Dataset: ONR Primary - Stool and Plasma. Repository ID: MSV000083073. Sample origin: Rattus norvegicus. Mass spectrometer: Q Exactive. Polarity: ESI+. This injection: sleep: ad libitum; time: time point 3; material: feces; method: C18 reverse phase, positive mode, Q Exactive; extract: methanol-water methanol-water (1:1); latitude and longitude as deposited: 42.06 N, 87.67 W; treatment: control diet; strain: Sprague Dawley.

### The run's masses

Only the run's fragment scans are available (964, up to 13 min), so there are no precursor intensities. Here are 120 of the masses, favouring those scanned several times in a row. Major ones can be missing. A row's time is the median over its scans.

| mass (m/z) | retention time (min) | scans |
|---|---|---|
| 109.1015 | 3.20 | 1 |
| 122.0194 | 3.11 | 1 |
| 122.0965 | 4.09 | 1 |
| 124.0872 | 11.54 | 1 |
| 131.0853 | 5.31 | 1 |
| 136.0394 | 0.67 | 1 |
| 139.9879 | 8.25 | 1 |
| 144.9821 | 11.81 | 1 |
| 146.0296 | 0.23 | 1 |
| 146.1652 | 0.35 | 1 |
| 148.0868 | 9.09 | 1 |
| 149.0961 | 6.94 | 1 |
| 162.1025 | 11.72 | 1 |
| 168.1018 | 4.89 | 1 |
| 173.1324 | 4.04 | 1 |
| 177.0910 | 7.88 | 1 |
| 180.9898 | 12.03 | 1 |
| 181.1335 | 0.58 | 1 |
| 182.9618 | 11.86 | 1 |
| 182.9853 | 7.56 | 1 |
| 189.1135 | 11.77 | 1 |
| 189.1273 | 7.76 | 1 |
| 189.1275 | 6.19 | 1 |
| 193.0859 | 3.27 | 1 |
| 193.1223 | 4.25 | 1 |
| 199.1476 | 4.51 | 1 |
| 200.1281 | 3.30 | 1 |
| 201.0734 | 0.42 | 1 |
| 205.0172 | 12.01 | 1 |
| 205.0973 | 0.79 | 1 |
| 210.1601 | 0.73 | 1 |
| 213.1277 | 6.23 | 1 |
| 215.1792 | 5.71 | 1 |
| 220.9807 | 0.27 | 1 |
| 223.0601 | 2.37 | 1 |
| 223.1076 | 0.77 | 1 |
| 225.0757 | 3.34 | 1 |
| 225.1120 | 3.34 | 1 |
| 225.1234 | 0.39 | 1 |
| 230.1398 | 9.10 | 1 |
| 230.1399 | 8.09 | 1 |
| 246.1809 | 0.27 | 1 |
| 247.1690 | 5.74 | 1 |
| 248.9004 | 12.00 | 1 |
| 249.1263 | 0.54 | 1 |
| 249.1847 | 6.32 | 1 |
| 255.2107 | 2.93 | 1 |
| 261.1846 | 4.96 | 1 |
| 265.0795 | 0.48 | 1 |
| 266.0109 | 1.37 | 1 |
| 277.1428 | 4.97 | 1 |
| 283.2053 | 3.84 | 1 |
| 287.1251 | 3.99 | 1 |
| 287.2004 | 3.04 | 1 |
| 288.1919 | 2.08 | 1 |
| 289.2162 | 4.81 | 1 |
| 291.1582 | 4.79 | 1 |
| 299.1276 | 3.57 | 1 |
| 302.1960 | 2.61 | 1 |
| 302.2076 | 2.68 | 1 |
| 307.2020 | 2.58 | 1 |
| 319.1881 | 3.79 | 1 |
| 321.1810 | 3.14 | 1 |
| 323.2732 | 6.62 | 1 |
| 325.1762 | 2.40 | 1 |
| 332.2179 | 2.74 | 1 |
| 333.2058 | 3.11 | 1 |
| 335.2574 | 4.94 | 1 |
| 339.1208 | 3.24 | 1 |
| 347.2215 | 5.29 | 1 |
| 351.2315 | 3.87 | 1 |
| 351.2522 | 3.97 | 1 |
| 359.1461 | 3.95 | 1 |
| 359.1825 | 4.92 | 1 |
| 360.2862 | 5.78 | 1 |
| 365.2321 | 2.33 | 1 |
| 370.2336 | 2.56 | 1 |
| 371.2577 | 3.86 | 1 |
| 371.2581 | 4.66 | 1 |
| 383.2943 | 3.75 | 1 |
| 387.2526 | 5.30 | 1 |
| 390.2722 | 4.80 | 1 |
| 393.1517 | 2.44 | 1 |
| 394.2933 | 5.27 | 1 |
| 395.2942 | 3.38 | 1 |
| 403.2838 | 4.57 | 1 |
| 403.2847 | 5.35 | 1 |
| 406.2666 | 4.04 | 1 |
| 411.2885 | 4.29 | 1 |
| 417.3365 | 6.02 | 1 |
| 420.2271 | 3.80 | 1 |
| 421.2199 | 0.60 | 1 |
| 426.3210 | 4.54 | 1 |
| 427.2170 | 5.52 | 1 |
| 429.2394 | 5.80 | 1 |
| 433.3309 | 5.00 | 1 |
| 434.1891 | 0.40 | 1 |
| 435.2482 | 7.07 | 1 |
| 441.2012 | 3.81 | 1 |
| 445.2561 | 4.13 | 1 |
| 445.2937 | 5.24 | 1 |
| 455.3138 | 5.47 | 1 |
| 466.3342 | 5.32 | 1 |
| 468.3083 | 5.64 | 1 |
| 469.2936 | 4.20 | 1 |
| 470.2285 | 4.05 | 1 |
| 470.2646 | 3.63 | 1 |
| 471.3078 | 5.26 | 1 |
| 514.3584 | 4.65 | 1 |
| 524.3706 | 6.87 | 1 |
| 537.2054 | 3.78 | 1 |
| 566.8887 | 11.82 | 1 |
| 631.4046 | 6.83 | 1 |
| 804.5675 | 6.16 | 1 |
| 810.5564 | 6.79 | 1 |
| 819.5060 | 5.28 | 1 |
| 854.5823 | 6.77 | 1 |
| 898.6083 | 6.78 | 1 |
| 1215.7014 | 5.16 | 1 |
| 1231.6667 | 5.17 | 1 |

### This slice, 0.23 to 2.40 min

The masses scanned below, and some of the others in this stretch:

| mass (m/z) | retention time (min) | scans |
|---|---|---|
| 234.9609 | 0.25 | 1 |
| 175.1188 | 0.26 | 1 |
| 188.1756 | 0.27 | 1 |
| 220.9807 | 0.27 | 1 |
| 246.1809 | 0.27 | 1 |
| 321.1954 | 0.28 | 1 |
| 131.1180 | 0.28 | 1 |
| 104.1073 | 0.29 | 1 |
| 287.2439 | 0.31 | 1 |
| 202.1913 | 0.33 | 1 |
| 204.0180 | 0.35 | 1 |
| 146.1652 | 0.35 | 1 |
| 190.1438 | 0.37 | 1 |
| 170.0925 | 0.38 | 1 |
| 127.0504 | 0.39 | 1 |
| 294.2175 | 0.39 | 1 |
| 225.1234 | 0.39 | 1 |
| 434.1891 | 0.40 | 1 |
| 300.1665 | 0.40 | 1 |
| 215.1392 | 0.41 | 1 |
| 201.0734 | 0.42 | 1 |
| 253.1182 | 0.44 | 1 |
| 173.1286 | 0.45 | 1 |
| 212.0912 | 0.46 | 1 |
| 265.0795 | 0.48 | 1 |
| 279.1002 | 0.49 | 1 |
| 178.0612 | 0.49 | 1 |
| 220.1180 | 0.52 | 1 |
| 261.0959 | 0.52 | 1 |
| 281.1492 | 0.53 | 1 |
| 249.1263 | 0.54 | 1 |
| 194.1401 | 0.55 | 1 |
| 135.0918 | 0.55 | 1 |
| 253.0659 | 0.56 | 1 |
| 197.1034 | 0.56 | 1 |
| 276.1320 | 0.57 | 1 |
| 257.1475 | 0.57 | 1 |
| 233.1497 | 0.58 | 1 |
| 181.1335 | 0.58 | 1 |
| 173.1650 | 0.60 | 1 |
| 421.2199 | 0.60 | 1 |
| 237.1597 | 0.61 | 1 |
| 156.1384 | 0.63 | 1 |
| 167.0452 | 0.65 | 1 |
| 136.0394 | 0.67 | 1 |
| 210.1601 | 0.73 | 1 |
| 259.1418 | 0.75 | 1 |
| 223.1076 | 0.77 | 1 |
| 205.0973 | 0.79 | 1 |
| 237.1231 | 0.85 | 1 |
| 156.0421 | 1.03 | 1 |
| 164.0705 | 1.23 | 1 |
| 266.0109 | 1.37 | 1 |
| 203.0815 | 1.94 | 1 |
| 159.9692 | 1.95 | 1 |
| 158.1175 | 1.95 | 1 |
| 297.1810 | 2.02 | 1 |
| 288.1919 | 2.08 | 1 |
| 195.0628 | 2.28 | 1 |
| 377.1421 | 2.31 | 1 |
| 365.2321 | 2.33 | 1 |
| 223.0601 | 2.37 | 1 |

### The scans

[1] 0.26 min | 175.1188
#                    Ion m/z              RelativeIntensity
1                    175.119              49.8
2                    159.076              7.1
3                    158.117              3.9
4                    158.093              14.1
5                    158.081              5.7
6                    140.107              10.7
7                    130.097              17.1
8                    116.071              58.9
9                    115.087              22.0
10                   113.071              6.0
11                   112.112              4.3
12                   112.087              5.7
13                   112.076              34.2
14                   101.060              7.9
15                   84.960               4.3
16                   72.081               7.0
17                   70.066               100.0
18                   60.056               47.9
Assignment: Composition C6H15N4O2+; not identified further. Class: Carboxylic acids and derivatives. Possibly formed in the source.

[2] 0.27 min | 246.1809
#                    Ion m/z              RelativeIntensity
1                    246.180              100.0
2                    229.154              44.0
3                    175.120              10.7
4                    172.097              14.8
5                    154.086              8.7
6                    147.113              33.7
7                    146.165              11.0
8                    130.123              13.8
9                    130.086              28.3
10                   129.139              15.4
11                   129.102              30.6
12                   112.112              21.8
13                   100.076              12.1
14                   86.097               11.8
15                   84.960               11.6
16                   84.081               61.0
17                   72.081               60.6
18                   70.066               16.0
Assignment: Likely formula C11H23N3O3 ([M+H]+, ion C11H24N3O3+). Class: Carboxylic acids and derivatives.
Chance of each structure for C11H23N3O3 [M+H]+:
- N8-succinylspermidine, NCCCNCCCCNC(=O)CCC(=O)O: 0.45
- other: 0.55

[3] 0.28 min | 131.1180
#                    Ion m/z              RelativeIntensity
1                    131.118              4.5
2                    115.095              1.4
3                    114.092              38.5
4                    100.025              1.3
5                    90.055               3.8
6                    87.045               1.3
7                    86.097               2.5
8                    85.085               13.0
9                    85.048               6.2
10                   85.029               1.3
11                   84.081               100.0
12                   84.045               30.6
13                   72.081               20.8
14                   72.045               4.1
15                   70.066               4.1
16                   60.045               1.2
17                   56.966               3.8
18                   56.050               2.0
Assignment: Composition C6H15N2O+; not identified further. Possibly formed in the source.

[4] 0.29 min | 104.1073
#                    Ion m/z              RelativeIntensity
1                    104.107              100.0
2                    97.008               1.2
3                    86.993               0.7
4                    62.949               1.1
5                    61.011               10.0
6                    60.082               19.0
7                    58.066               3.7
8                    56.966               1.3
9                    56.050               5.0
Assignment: Composition C5H14NO+; not identified further. Class: Organonitrogen compounds.

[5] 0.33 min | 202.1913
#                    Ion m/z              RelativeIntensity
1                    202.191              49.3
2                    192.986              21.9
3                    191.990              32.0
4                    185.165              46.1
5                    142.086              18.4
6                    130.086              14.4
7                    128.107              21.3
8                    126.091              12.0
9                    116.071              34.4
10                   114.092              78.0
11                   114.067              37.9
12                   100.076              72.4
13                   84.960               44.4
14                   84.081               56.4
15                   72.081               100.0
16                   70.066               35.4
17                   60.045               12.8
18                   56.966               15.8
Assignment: Likely formula C10H23N3O ([M+H]+, ion C10H24N3O+).
Chance of each structure for C10H23N3O [M+H]+:
- N-[4-(4-aminobutylamino)butyl]acetamide, CC(=O)NCCCCNCCCCN: 0.19
- N-[3-(4-aminobutylamino)propyl]propanamide, CCC(=O)NCCCNCCCCN (in silico): 0.09
- other: 0.72

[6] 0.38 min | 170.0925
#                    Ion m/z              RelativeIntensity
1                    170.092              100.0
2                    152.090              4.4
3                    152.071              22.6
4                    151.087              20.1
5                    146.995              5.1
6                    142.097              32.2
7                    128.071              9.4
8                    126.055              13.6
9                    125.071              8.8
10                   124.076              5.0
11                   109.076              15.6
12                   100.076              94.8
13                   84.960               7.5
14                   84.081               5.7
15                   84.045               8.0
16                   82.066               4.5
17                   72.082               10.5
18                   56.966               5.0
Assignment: Likely formula C7H11N3O2 ([M+H]+, ion C7H12N3O2+).
Chance of each structure for C7H11N3O2 [M+H]+:
- 5-ethyl-2-imino-5-methyl-1,3-diazinane-4,6-dione, CCC1(C)C(=O)NC(=N)NC1=O: 0.25
- other: 0.75

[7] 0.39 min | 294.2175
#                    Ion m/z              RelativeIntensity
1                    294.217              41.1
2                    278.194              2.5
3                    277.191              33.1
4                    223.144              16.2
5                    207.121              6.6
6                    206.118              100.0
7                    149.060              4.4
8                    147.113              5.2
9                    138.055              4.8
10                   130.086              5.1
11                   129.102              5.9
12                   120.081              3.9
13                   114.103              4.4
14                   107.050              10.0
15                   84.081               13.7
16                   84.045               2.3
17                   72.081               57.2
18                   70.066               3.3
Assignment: Level 3: related to the [M+H]+ ion of a known compound, NCCCCNCCCNC(=O)C=Cc1ccccc1, with +H2O (+18.0106 Da). (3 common, 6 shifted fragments) That gives C16H28N3O2+. The link is tentative.

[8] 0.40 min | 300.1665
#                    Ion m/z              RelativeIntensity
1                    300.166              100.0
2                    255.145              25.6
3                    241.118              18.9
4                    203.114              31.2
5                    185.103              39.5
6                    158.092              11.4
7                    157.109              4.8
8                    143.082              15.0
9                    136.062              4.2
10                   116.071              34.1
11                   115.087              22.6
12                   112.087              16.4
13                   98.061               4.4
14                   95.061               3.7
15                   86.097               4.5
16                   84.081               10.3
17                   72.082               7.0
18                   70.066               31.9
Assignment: Likely formula C12H21N5O4 ([M+H]+, ion C12H22N5O4+).
Chance of each structure for C12H21N5O4 [M+H]+:
- N=C(N)NCCCC(NC=O)C(=O)N1CCCC1C(=O)O (in silico): 0.15
- other: 0.85

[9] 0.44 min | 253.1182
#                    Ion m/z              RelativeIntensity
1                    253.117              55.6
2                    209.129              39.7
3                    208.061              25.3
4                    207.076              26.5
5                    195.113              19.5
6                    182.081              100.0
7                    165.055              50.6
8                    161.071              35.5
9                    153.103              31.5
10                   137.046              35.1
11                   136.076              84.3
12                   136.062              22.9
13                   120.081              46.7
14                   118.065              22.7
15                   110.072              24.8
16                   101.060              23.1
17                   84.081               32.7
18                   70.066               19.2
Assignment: Likely formula C12H16N2O4 ([M+H]+, ion C12H17N2O4+).

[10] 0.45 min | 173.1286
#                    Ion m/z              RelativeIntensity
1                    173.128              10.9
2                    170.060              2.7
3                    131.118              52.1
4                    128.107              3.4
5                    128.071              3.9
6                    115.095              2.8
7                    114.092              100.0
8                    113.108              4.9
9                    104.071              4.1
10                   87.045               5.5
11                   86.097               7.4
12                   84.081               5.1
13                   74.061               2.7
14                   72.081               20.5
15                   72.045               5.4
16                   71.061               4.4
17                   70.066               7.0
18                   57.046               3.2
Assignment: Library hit: N-(4-acetamidobutyl)acetamide; C8H16N2O2; [M+H]+; CC(=O)NCCCCNC(C)=O. Compound class: Organic acids and derivatives / Carboxylic acids and derivatives.

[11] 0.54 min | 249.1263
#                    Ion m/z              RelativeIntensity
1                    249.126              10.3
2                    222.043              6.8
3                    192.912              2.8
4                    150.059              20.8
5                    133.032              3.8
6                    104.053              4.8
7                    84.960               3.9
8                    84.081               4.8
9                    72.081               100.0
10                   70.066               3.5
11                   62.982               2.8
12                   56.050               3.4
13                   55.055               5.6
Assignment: [M+H]+ of C10H20N2O3S; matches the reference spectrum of CSCCC(NC(=O)C(N)C(C)C)C(=O)O. (Carboxylic acids and derivatives)

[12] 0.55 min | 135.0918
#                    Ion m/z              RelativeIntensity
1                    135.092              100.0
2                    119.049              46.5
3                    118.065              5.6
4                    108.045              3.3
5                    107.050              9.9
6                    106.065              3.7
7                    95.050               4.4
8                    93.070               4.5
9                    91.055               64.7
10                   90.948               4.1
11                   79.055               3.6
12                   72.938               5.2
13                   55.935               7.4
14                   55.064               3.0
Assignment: Composition C8H11N2+; not identified further.

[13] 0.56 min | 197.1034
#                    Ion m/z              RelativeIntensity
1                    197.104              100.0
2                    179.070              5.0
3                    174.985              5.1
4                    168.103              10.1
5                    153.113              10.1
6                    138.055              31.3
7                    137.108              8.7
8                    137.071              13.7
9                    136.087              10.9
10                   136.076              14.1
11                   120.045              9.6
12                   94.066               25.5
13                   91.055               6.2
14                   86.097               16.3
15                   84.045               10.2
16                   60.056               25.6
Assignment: Ion formula probably C8H13N4O2+.

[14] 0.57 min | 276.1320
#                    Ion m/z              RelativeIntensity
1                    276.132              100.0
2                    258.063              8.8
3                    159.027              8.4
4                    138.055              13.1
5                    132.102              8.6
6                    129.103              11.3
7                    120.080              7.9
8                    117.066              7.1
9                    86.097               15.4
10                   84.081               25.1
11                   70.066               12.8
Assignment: Ion formula probably C12H19N3NaO3+. This ion alone may not settle the call.

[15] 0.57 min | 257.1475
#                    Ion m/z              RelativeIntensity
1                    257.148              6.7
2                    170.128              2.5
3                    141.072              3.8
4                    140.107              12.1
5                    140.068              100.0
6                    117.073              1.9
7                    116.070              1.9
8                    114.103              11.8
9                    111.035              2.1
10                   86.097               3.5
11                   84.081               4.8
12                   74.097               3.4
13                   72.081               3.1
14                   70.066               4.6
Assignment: Composition C10H22N2NaO4+; not identified further.

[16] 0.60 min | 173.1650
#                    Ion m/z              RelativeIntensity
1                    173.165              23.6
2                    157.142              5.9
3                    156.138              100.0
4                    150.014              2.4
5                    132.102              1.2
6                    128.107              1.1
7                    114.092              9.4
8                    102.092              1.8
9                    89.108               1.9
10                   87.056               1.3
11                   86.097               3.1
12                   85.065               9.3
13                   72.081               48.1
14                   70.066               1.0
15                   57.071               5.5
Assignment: Likely formula C9H20N2O ([M+H]+, ion C9H21N2O+). Class: Carboximidic acids and derivatives.

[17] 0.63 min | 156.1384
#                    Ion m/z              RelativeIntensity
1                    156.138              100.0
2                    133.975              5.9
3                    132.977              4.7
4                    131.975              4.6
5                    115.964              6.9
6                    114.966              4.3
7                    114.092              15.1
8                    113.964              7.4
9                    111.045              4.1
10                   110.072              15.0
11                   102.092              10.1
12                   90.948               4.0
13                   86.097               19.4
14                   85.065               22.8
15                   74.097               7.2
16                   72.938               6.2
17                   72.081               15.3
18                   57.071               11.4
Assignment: Comes out with scan 16, and together they fit one molecule, C9H20N2O, as [M+H]+ there and [M+H-NH3]+ here. The ion is then C9H18NO+.

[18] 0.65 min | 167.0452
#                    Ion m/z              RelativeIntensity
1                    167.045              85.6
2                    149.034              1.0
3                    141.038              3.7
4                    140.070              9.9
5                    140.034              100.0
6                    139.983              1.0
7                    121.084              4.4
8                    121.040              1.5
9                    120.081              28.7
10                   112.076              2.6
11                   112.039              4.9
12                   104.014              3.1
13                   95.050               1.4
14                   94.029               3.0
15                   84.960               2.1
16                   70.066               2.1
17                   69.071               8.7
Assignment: Likely formula C7H6N2O3 ([M+H]+, ion C7H7N2O3+). Class: Pyridines and derivatives.

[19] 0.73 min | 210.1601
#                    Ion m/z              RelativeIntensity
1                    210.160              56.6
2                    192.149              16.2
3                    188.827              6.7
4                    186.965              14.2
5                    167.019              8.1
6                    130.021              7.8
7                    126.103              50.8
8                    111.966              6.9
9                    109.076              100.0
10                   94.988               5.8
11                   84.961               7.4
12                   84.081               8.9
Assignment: Losses from the precursor: H2O to 192.149. Likely formula C11H19N3O ([M+H]+, ion C11H20N3O+). This spectrum alone may not be enough to confirm it.

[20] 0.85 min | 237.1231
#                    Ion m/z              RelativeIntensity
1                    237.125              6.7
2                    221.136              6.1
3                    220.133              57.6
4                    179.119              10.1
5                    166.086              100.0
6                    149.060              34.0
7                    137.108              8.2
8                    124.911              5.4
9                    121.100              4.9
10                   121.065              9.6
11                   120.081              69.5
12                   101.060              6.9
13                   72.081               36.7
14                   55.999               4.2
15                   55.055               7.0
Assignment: Likely formula C12H16N2O3 ([M+H]+, ion C12H17N2O3+). Class: Carboxylic acids and derivatives.
Chance of each structure for C12H16N2O3 [M+H]+:
- Ala-phe, CC(N)C(=O)NC(Cc1ccccc1)C(=O)O: 0.16
- beta-Ala-Phe, NCCC(=O)NC(Cc1ccccc1)C(=O)O: 0.10
- 2-[[2-(methylamino)acetyl]amino]-3-phenylpropanoic acid, CNCC(=O)NC(Cc1ccccc1)C(=O)O (in silico): 0.03
- other: 0.71

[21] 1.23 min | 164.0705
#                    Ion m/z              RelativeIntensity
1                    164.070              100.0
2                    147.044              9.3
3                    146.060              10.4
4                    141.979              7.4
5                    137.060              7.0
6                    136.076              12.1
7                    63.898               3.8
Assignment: Composition C9H10NO2+; not identified further.

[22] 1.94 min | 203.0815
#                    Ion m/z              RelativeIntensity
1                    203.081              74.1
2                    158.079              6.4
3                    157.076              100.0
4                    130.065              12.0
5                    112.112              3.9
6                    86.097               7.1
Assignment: Composition C11H11N2O2+; not identified further.

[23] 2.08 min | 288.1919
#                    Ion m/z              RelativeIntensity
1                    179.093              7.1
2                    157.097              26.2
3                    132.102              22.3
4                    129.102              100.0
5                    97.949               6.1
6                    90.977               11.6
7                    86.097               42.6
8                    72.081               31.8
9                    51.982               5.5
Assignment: Likely formula C13H25N3O4 ([M+H]+, ion C13H26N3O4+). Class: Carboxylic acids and derivatives.
Chance of each structure for C13H25N3O4 [M+H]+:
- Gly-Val-Leu, CC(C)CC(NC(=O)C(NC(=O)CN)C(C)C)C(=O)O: 0.32
- Gly-Val-Ile, CCC(C)C(NC(=O)C(NC(=O)CN)C(C)C)C(=O)O: 0.07
- other: 0.61

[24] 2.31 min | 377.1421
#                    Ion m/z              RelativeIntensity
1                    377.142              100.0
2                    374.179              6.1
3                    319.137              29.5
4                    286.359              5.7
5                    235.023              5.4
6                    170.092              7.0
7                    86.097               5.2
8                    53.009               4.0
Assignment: Ion formula probably C19H22NO7+. What was isolated is the M+1 isotope of that ion.

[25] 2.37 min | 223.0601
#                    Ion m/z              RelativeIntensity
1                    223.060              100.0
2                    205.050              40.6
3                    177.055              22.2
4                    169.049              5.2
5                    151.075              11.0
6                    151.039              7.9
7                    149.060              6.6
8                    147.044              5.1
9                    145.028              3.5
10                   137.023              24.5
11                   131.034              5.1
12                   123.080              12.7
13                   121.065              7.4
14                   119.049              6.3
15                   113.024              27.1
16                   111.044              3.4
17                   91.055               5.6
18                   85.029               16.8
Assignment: Likely formula C11H10O5 ([M+H]+, ion C11H11O5+).
Chance of each structure for C11H10O5 [M+H]+:
- 8-ethylidene-4-methoxypyrano[4,3-b]pyran-2,5-dione, CC=C1COC(=O)c2c(OC)cc(=O)oc21: 0.07
- Microsphaerophthalide B, COc1c(C)c(O)c2c(c1C=O)COC2=O: 0.05
- other: 0.88

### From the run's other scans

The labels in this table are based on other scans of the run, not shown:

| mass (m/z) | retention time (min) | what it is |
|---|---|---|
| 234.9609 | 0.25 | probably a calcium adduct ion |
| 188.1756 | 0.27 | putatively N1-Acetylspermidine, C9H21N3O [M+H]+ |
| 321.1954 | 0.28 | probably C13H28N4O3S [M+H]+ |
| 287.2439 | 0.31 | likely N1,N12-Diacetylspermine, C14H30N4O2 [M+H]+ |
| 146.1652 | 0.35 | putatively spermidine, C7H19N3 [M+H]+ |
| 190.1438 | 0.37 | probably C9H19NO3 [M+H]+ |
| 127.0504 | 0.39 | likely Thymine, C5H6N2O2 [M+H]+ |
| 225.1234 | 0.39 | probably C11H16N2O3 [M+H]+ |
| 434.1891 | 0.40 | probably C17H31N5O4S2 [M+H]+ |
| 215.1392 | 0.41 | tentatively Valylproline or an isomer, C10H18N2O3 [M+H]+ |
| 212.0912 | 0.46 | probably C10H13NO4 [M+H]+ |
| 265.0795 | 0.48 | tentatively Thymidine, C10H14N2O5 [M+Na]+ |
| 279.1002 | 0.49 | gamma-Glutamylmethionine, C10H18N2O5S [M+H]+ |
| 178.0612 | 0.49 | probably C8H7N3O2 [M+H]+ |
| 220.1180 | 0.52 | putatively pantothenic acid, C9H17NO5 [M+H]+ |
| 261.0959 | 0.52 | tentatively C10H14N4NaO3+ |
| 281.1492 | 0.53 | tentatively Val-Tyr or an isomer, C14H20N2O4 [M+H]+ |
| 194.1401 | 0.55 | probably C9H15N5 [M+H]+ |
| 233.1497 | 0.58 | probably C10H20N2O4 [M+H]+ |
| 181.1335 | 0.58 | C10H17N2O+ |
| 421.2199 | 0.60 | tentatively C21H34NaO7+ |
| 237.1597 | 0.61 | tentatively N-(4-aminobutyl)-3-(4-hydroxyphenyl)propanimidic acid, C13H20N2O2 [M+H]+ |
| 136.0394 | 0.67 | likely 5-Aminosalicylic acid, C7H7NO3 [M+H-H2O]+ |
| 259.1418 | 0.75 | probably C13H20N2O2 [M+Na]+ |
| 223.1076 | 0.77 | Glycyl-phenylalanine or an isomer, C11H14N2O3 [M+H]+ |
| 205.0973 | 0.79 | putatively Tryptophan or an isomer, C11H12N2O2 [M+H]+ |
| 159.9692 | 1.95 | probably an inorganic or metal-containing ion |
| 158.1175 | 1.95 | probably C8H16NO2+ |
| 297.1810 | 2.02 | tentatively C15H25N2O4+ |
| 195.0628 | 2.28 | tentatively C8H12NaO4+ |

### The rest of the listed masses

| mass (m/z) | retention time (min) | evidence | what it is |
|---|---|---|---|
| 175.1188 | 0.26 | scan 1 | C6H15N4O2+ |
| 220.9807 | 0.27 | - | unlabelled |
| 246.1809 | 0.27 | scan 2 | probably C11H23N3O3 [M+H]+ |
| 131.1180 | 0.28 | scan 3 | C6H15N2O+ |
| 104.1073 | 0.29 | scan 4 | C5H14NO+ |
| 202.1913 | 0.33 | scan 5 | probably C10H23N3O [M+H]+ |
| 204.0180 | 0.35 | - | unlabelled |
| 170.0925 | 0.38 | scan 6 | probably C7H11N3O2 [M+H]+ |
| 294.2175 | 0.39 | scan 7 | C16H28N3O2+ |
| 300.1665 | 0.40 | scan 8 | probably C12H21N5O4 [M+H]+ |
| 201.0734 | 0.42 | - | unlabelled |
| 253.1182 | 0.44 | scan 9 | probably C12H16N2O4 [M+H]+ |
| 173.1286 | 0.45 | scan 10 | putatively N-(4-acetamidobutyl)acetamide, C8H16N2O2 [M+H]+ |
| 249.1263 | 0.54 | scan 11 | putatively CSCCC(NC(=O)C(N)C(C)C)C(=O)O, C10H20N2O3S [M+H]+ |
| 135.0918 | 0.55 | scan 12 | C8H11N2+ |
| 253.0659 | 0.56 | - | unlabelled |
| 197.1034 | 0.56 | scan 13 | tentatively C8H13N4O2+ |
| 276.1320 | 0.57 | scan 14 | tentatively C12H19N3NaO3+ |
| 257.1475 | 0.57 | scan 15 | C10H22N2NaO4+ |
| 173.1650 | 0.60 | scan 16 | probably C9H20N2O [M+H]+ |
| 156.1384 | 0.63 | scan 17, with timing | probably [M+H-NH3]+ of the molecule that gives 173.1650 (C9H20N2O) |
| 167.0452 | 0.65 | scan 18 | probably C7H6N2O3 [M+H]+ |
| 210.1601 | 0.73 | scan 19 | probably C11H19N3O [M+H]+ |
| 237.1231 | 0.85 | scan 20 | probably C12H16N2O3 [M+H]+ |
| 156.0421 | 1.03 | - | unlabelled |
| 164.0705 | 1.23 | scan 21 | C9H10NO2+ |
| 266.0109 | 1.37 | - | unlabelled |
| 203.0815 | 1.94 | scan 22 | C11H11N2O2+ |
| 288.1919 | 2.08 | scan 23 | probably C13H25N3O4 [M+H]+ |
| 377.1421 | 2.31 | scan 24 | perhaps an isotope peak of C19H22NO7+ |
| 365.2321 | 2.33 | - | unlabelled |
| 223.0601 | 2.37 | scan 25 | probably C11H10O5 [M+H]+ |

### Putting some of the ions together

- At 0.60 min, 2 masses probably come from one molecule, C9H20N2O: 173.1650 [M+H]+ and 156.1384 [M+H-NH3]+.